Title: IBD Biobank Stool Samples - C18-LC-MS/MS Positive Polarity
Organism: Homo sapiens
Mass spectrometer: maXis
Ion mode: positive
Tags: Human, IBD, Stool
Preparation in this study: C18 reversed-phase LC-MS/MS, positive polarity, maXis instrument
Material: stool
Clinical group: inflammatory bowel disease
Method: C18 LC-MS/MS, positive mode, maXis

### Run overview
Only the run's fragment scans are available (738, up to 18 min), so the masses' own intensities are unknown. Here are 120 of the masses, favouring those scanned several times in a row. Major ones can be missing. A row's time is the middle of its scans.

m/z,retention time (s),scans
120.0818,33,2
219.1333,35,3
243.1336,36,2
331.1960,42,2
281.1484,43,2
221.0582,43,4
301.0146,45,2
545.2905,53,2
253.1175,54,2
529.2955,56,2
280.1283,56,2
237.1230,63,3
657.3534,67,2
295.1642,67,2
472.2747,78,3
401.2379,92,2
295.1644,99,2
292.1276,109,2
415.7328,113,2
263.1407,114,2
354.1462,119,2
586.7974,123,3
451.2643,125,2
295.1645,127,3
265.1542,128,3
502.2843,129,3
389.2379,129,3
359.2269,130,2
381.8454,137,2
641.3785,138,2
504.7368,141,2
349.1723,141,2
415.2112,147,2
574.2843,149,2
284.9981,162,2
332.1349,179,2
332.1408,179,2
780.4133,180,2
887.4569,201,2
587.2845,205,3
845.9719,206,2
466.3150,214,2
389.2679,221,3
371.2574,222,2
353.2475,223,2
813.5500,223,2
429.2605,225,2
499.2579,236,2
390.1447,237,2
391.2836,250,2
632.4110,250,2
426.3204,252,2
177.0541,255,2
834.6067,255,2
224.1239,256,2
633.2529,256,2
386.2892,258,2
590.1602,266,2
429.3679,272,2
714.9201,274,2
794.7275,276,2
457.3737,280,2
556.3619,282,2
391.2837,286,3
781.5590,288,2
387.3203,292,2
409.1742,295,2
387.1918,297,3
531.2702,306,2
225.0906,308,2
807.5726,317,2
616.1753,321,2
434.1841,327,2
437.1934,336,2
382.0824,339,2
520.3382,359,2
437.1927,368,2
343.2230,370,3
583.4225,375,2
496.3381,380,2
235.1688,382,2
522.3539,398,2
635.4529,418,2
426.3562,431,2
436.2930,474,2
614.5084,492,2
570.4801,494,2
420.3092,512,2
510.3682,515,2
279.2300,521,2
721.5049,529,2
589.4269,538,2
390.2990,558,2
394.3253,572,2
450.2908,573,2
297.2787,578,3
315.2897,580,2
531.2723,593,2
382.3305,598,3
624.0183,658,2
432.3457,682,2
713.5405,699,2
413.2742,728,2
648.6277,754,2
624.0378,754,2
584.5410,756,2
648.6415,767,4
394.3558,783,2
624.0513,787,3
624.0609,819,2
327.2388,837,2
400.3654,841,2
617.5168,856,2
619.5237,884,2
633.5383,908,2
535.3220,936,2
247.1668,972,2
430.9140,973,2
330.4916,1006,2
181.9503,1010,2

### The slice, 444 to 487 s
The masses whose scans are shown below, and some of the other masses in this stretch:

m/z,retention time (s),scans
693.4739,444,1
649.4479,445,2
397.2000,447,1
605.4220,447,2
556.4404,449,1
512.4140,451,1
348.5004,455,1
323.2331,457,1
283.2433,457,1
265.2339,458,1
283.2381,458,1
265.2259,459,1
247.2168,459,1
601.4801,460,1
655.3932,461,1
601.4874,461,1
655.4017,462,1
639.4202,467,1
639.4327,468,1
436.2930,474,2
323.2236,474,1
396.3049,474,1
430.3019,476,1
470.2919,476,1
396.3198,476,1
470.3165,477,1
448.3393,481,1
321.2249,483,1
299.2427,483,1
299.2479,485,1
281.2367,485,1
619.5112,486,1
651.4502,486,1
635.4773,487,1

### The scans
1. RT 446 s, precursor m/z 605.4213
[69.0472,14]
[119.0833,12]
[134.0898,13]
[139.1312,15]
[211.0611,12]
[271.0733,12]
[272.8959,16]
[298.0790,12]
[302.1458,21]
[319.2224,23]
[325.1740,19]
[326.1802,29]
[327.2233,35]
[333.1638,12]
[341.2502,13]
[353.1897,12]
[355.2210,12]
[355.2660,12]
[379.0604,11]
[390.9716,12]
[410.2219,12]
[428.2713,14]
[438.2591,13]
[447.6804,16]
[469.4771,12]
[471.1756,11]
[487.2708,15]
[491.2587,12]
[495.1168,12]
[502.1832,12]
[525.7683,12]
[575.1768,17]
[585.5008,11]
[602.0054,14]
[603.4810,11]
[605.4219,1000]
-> Tentative composition C30H62NaO10+. This ion alone may not settle the call.

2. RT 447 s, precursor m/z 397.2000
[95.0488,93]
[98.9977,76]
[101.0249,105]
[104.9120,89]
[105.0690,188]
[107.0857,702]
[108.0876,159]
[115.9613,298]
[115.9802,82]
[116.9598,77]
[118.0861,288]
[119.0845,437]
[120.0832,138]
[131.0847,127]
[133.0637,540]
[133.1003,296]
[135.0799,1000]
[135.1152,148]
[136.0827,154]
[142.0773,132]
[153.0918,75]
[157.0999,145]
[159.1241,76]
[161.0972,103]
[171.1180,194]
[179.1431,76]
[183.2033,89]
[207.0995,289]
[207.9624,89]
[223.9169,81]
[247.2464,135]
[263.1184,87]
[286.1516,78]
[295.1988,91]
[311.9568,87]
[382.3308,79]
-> Tentative composition C24H29O5+.
Assigned peaks: 95.0488 C6H7O+; 105.0690 C8H9+; 107.0857 C8H11+; 119.0845 C9H11+; 131.0847 C10H11+; 133.0637 C9H9O+; 133.1003 C10H13+; 135.0799 C9H11O+; 142.0773 C11H10+•; 157.0999 C12H13+; 179.1431 C12H19O+

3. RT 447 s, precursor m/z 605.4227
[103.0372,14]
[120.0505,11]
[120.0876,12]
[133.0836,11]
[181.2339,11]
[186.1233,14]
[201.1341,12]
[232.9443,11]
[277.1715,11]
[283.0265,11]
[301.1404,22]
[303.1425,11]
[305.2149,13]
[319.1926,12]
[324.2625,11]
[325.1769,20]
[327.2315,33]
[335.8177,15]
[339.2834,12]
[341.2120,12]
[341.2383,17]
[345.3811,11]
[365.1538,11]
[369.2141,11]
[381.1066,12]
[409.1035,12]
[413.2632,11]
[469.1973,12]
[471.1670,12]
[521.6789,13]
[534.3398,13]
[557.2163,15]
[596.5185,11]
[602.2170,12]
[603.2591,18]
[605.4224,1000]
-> Tentative composition C30H62NaO10+. This ion alone may not settle the call.

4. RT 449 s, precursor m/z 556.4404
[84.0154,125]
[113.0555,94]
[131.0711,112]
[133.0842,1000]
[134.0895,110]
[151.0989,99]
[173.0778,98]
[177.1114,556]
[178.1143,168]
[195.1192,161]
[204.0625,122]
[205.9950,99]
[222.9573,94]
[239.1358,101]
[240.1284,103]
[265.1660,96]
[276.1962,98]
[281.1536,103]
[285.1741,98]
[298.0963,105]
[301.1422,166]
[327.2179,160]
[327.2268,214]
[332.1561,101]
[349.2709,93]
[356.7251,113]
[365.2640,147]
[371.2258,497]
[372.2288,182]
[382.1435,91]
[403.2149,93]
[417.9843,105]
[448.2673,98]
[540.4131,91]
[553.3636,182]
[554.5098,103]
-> Ion C28H62NO9+, likely [M+NH4]+ of C28H58O9; structure open. Some main peaks are unassigned, so the spectrum may be mixed.

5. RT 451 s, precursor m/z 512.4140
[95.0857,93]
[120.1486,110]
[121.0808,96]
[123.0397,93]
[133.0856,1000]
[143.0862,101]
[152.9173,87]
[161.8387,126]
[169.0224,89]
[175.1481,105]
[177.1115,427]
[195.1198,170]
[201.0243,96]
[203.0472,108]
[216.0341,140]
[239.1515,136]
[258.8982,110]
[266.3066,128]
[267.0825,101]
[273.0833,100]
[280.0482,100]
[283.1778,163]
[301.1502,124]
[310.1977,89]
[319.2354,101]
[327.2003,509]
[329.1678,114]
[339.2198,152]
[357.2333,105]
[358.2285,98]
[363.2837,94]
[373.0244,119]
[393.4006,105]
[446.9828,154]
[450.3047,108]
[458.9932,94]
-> Tentatively Dodecylheptaglycol, CCCCCCCCCCCCOCCOCCOCCOCCOCCOCCOCCO or a related isomer (C26H54O8, [M+NH4]+).

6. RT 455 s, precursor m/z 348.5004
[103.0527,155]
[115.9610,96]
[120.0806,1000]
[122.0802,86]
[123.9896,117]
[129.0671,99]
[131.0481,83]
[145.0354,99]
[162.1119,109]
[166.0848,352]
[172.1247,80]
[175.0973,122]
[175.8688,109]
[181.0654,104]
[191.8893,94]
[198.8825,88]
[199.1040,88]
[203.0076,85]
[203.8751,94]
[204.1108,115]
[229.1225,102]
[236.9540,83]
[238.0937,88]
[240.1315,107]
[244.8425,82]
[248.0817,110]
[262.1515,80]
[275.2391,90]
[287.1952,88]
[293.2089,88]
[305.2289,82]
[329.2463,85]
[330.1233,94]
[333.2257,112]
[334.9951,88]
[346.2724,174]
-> Small ions: 122.0802 C4H12NO3+, 120.0806 C8H10N+. No formula scored well. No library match.

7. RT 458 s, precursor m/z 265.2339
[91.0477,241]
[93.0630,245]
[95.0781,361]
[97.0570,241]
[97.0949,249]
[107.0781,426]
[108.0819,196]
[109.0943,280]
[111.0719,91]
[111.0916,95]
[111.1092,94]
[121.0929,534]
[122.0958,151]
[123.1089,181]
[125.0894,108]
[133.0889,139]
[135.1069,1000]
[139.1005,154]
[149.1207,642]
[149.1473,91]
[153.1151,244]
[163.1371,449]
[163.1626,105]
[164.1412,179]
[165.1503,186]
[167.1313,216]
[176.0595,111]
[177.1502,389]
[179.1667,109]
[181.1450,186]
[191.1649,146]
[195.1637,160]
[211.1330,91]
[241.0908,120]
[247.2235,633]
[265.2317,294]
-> Mass differences fit H2O to 247.2235. No formula scored well. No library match.

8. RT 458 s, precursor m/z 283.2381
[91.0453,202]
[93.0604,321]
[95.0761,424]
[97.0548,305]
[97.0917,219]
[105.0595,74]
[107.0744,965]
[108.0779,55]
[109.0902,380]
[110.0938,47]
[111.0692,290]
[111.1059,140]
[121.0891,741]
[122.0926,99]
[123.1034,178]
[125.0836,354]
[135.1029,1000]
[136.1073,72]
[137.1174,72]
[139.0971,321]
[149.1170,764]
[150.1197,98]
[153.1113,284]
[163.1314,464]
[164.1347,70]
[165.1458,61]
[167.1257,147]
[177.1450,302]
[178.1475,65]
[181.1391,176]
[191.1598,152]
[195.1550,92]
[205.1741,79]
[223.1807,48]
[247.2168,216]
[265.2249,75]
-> Mass differences fit 2 H2O to 247.2168. No formula scored well. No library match.

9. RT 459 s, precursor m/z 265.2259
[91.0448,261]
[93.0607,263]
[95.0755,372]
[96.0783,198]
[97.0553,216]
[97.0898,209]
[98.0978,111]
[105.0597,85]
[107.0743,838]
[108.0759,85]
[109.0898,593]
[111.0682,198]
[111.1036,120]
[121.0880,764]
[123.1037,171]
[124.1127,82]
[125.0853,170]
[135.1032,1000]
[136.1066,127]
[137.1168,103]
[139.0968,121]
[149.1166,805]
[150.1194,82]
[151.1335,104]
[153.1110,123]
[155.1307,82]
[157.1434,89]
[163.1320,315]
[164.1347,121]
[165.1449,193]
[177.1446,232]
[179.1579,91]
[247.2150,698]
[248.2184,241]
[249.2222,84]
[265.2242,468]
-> Mass differences fit H2O to 247.2150. No formula scored well. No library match.

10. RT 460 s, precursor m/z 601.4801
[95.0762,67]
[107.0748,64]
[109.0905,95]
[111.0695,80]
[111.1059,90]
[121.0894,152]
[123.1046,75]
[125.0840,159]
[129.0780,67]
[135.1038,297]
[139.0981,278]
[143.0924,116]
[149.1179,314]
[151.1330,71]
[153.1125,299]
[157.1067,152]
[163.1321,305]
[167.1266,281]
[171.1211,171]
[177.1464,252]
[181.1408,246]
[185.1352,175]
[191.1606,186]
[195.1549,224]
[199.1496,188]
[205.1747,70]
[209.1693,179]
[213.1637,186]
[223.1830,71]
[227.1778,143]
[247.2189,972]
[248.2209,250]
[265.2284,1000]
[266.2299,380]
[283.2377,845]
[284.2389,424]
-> Small ions: 163.1321 C8H19O3+, 153.1125 C7H13N4+, 143.0924 C5H11N4O+. No formula scored well. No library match.

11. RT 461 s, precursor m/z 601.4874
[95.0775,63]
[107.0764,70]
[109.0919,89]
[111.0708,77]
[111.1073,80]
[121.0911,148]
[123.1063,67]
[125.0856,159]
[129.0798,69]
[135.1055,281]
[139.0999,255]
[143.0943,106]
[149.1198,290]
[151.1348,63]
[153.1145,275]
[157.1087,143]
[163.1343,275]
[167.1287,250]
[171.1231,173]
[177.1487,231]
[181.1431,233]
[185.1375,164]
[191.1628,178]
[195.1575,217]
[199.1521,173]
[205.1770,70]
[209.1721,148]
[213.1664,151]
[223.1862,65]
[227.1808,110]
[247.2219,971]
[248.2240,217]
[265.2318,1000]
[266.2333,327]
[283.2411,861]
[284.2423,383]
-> Small ions: 171.1231 C7H15N4O+, 167.1287 C8H15N4+. No formula scored well. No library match.

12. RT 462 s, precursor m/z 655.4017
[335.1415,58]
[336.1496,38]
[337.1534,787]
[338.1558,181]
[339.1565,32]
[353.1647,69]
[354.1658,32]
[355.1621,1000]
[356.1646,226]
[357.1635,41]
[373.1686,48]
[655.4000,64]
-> No formula scored well. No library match.

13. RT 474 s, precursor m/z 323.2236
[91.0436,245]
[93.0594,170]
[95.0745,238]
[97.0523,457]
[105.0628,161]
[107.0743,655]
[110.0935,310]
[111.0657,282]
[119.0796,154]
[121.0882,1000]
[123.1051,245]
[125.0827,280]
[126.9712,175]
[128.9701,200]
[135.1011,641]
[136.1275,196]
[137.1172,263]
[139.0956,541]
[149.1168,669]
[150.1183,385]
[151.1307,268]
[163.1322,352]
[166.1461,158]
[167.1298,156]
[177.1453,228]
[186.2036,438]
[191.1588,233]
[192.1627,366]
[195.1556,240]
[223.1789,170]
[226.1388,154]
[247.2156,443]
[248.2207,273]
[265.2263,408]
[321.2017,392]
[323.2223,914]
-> Small ions: 163.1322 C8H19O3+, 149.1168 C7H17O3+, 135.1011 C6H15O3+, 111.0657 C4H7N4+. No formula scored well. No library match.

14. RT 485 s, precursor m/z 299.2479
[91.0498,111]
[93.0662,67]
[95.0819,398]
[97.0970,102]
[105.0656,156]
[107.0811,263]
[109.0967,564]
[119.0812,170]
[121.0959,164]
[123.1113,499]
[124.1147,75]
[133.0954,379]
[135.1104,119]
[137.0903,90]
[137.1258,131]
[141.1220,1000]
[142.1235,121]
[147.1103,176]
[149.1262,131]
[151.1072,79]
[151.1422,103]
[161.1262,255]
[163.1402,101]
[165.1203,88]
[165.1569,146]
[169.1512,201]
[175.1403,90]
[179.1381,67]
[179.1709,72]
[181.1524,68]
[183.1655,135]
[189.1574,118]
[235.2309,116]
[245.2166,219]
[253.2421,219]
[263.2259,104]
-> Mass differences fit 2 H2O to 263.2259, CH2O2 to 253.2421, 3 H2O to 245.2166, CH2O2 + H2O to 235.2309. No formula scored well. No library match.

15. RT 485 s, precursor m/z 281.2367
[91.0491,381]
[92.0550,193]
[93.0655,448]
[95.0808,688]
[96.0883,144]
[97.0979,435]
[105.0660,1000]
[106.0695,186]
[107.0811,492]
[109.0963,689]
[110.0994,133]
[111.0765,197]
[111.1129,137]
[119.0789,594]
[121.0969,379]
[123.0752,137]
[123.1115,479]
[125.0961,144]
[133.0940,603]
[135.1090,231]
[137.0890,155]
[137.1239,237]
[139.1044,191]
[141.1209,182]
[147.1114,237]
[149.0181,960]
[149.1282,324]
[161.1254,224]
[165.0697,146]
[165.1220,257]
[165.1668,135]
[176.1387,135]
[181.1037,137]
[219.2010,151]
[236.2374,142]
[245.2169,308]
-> No formula scored well. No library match.

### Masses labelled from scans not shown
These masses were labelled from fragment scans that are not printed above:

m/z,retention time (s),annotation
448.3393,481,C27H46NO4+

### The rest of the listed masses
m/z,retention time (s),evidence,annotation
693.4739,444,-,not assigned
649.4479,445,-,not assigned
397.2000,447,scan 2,tentatively C24H29O5+
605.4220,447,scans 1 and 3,tentatively C30H62NaO10+
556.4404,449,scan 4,probably C28H58O9 [M+NH4]+ (the spectrum may be mixed)
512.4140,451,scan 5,"tentatively Dodecylheptaglycol or an isomer, C26H54O8 [M+NH4]+, usually a lab contaminant"
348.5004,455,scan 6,not assigned
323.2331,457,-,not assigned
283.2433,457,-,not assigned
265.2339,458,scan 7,not assigned
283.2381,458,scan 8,not assigned
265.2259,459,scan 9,not assigned
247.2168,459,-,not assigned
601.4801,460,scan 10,not assigned
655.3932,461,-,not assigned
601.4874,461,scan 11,not assigned
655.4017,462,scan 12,not assigned
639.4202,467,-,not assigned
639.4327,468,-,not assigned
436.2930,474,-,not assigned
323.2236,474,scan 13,not assigned
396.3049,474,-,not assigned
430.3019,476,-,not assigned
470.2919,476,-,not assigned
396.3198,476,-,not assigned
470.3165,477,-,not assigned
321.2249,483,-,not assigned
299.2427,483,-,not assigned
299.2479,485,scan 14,not assigned
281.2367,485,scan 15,not assigned
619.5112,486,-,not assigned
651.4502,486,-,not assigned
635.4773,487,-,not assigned